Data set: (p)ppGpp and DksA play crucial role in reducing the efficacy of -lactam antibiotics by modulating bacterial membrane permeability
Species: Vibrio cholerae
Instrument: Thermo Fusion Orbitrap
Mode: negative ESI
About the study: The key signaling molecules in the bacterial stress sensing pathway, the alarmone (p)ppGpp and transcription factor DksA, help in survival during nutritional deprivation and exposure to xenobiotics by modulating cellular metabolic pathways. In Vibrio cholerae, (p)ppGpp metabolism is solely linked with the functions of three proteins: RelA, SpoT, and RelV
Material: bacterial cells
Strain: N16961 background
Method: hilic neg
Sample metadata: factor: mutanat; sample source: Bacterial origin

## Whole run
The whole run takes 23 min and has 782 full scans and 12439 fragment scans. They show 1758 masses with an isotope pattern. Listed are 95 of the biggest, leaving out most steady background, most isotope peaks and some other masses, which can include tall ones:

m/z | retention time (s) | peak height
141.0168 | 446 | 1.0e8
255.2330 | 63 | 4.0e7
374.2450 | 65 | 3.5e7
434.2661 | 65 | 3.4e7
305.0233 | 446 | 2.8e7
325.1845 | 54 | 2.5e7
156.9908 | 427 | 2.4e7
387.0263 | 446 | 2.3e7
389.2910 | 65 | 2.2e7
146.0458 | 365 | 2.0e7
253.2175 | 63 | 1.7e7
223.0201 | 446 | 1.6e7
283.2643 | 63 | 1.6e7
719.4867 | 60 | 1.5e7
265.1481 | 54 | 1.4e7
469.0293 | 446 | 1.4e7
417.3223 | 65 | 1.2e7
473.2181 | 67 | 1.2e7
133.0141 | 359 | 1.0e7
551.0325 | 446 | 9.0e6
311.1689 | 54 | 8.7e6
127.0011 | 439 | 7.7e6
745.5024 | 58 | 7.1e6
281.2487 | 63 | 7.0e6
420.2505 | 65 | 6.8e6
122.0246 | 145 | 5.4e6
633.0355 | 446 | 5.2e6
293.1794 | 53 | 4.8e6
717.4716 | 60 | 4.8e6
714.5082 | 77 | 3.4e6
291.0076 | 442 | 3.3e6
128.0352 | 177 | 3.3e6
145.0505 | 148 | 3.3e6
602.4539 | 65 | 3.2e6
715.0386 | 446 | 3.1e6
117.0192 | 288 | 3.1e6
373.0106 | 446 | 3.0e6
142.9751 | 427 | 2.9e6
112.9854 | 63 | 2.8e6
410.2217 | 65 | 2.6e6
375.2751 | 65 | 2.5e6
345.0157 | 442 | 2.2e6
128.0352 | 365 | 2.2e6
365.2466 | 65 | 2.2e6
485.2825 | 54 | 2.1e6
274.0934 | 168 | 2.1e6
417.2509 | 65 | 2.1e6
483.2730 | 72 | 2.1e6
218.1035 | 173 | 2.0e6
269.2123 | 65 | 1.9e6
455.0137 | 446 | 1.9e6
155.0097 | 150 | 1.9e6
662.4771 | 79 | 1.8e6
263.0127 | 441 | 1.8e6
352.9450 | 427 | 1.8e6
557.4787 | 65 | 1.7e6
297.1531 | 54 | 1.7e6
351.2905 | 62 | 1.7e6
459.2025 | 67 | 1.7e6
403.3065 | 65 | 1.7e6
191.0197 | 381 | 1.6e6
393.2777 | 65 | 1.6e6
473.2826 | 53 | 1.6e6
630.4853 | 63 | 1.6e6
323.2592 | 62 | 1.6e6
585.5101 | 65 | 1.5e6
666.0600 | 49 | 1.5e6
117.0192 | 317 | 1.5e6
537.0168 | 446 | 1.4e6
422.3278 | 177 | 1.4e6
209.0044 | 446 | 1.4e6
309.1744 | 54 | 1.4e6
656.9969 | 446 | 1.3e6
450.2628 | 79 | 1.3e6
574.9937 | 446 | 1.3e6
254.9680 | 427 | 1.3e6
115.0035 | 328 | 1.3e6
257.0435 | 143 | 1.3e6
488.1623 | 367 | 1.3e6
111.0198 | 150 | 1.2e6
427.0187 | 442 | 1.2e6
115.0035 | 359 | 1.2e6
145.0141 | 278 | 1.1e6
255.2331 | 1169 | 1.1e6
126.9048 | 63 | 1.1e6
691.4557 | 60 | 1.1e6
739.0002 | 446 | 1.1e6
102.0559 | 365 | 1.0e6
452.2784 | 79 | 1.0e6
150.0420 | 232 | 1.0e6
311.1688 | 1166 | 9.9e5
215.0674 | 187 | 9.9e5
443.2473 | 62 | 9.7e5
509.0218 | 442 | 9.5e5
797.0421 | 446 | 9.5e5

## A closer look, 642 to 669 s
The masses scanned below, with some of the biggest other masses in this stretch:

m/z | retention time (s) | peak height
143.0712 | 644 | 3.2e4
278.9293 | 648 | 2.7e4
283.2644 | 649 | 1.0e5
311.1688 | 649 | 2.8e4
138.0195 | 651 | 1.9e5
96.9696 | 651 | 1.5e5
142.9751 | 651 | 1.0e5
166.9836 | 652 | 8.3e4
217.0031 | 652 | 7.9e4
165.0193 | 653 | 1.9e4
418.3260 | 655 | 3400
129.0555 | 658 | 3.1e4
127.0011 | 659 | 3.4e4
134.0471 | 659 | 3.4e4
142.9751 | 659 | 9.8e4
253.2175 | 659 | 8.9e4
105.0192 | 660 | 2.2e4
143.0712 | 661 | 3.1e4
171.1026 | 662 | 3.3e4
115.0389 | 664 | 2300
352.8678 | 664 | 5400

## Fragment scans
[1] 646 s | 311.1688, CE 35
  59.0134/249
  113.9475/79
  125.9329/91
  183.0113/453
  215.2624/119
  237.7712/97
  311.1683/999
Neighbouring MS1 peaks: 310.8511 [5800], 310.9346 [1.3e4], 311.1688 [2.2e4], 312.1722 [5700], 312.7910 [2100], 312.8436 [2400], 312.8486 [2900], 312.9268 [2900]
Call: Best ion formula, uncertain: C17H27O3S-. Estimated probability 0.65.
Assigned peaks: 59.0134 C2H3O2-; 183.0113 C8H7O3S- (loss of C9H20); 311.1683 C17H27O3S- (precursor)
Ranked candidates for C17H28O3S [M-H]-: 4-undecylbenzenesulfonic acid, CCCCCCCCCCCc1ccc(S(=O)(=O)O)cc1: 0.08; C11-LAS, CCCCCCC(CCCC)c1ccc(S(=O)(=O)O)cc1: 0.04; 4-undecan-3-ylbenzenesulfonic acid, CCCCCCCCC(CC)c1ccc(S(=O)(=O)O)cc1: 0.04; none of these: 0.84

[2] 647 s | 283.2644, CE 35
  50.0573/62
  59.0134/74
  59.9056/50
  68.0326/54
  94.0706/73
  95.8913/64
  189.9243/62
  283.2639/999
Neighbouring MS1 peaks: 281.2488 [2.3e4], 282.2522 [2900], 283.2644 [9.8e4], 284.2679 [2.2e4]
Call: Composition C18H35O2-; not identified further.

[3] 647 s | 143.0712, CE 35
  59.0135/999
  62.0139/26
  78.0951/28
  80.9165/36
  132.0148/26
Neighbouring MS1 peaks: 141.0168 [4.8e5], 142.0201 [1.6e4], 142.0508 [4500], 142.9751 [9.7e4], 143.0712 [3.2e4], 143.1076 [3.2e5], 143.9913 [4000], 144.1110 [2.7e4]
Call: C7H11O3-; most likely C7H12O3 as [M-H]-. No structure assigned. Estimated probability 0.75. The spectrum may be mixed.
Assigned peaks: 59.0135 C2H3O2- (loss of C5H8O)

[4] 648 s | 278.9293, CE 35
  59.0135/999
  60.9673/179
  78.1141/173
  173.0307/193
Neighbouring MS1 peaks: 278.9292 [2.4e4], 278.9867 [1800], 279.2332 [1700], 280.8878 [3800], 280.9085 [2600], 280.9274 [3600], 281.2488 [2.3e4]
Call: Reads as salt cluster ion (C4H6O8ClNaK-). This scan alone may not settle the call. Estimated probability 0.93.

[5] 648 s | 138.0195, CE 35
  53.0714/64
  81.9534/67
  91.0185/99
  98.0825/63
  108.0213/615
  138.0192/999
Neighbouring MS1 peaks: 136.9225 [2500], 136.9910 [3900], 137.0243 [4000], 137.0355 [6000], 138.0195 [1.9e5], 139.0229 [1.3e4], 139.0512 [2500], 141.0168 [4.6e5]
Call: C6H4NO3-; most likely C6H5NO3 as [M-H]-. No structure assigned.

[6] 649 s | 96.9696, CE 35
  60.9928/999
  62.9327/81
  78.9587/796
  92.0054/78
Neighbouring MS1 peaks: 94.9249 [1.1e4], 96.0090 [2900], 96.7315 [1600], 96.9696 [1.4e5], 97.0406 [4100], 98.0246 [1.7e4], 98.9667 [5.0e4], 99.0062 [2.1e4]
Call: Best ion formula, uncertain: CH2ClO3-. This scan alone may not settle the call. Estimated probability 0.71.
Assigned peaks: 60.9928 CHO3- (loss of HCl); 78.9587 CClO2- (loss of H2O)
Ranked candidates: chloromethanetriol, OC(O)(O)Cl as [M-H]-: 0.18; Carbonic acid, O=C(O)O as [M+Cl]-: 0.03; none of these: 0.79

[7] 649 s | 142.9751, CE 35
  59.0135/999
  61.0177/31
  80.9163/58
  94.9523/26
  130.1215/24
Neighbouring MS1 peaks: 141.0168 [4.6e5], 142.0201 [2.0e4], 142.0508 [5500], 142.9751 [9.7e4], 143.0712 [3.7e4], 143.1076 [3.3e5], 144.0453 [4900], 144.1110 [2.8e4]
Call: Best ion formula, uncertain: C2H4ClO5-. Another ion of the same compound would help confirm this. Estimated probability 0.69. The spectrum may be mixed.

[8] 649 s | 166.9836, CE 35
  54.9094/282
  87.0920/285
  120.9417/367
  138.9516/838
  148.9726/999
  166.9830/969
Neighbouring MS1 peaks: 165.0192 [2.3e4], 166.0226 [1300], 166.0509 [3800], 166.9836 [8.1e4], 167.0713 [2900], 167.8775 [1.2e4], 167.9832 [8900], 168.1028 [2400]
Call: Reads as inorganic or metal-containing ion. Estimated probability 0.65.

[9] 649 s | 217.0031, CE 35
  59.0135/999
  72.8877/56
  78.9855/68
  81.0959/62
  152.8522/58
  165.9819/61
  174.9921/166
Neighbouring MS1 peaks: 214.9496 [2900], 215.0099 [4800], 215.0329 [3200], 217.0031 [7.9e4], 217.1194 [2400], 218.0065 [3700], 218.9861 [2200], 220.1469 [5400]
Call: Precursor loses C2H2O to 174.9921. Ranked ion formulas (unconfirmed): C4H11O6P2-, score 0.25; C5H5N4O4S-, score 0.11. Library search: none.

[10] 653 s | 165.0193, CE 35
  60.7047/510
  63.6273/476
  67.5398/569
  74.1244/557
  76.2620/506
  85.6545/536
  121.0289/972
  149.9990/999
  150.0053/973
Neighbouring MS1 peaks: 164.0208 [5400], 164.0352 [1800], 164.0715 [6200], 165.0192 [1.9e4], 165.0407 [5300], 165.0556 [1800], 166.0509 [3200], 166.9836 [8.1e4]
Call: C8H5O4-; most likely C8H6O4 as [M-H]-. No structure assigned. Some main peaks are unassigned, so the spectrum may be mixed.

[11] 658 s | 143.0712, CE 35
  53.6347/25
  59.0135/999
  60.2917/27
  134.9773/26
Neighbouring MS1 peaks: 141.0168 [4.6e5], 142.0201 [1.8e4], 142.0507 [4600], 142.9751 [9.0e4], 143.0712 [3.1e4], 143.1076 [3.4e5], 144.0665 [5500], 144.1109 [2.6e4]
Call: C7H11O3-; most likely C7H12O3 as [M-H]-. No structure assigned. Estimated probability 0.72. The spectrum may be mixed.
Assigned peaks: 59.0135 C2H3O2- (loss of C5H8O)

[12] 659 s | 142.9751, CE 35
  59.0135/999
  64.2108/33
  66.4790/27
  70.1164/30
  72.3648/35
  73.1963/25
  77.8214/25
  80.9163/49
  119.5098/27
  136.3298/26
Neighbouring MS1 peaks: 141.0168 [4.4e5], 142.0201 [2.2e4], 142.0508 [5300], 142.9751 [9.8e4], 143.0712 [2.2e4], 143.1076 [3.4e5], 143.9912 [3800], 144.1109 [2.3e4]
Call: Best ion formula, uncertain: C2H4ClO5-. Another ion of the same compound would help confirm this. Estimated probability 0.79. The spectrum may be mixed.

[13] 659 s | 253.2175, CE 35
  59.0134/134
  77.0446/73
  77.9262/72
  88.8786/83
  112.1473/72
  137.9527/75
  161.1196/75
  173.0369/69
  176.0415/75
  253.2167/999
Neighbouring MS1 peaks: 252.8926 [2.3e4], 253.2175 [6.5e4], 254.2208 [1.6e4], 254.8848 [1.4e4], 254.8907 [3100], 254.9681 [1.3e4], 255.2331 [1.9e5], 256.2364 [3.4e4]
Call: Best ion formula, uncertain: C16H29O2-.

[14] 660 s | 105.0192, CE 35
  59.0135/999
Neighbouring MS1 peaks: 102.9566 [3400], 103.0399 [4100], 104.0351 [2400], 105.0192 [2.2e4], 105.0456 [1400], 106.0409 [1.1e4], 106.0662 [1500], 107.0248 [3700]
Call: Composition C3H5O4-; not identified further. This scan alone may not settle the call. Estimated probability 0.98.
Assigned peaks: 59.0135 C2H3O2- (loss of CH2O2)

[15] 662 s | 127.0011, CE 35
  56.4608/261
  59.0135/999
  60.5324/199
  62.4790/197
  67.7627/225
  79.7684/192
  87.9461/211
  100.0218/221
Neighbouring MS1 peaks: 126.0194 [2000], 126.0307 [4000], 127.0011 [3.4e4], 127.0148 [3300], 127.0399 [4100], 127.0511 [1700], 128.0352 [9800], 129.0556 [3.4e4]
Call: Best ion formula, uncertain: C3H4NaO4-. Another ion of the same compound would help confirm this. Some main peaks are unassigned, so the spectrum may be mixed.

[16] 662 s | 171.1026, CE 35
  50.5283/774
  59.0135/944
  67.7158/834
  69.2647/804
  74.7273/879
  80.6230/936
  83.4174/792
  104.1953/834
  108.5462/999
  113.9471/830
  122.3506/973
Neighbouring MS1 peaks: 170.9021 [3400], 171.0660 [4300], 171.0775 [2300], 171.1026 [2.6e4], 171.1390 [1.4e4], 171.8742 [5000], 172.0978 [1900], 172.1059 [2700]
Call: Composition C9H15O3-; not identified further. This scan alone may not settle the call. Some main peaks are unassigned, so the spectrum may be mixed.

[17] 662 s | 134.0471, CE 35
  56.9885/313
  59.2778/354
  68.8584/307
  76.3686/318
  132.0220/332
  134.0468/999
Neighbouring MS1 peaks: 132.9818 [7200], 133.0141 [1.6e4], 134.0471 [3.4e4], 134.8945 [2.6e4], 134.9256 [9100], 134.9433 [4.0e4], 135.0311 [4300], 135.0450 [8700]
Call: Composition C5H4N5-; not identified further. This scan alone may not settle the call. Some main peaks are unassigned, so the spectrum may be mixed.

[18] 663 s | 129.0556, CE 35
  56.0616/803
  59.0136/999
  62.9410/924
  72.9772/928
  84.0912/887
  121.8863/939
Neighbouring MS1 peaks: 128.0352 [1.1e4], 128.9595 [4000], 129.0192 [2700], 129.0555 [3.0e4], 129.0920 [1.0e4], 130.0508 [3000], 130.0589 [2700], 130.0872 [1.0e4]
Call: Composition C6H9O3-; not identified further. This scan alone may not settle the call. Some main peaks are unassigned, so the spectrum may be mixed.

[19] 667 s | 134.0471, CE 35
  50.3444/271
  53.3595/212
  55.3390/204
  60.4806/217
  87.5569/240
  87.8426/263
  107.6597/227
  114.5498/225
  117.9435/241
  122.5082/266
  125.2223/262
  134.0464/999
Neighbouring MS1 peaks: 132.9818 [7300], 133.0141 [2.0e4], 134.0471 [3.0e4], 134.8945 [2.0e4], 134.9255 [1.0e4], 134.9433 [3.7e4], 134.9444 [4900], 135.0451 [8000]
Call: Composition C5H4N5-; not identified further. This scan alone may not settle the call. Some main peaks are unassigned, so the spectrum may be mixed.

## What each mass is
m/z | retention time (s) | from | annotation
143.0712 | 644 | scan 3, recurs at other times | probably C7H12O3 [M-H]- (the spectrum may be mixed) (perhaps background, or a peak's tail)
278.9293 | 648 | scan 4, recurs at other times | probably a salt cluster ion (perhaps background, or a peak's tail)
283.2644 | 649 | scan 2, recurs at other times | probably C18H35O2- (perhaps background, or a peak's tail)
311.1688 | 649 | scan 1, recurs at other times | tentatively C17H27O3S- (perhaps background, or a peak's tail)
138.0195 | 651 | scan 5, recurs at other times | probably C6H5NO3 [M-H]- (perhaps background, or a peak's tail)
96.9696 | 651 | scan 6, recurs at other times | tentatively CH2ClO3- (perhaps background, or a peak's tail)
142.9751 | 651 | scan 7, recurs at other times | tentatively C2H4ClO5- (the spectrum may be mixed) (perhaps background, or a peak's tail)
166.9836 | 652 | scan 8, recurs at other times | probably an inorganic or metal-containing ion (perhaps background, or a peak's tail)
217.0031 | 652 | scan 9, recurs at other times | no label (perhaps background, or a peak's tail)
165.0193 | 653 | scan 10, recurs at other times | probably C8H6O4 [M-H]- (the spectrum may be mixed) (perhaps background, or a peak's tail)
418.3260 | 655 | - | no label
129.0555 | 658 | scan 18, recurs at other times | probably C6H9O3- (the spectrum may be mixed) (perhaps background, or a peak's tail)
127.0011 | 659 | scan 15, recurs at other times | tentatively C3H4NaO4- (the spectrum may be mixed) (perhaps background, or a peak's tail)
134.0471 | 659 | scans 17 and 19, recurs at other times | probably C5H4N5- (the spectrum may be mixed) (perhaps background, or a peak's tail)
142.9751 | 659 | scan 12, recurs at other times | tentatively C2H4ClO5- (the spectrum may be mixed) (perhaps background, or a peak's tail)
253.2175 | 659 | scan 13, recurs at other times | tentatively C16H29O2- (perhaps background, or a peak's tail)
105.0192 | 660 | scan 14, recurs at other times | probably C3H5O4- (perhaps background, or a peak's tail)
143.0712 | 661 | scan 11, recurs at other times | probably C7H12O3 [M-H]- (the spectrum may be mixed) (perhaps background, or a peak's tail)
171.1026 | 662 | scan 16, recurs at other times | probably C9H15O3- (the spectrum may be mixed) (perhaps background, or a peak's tail)
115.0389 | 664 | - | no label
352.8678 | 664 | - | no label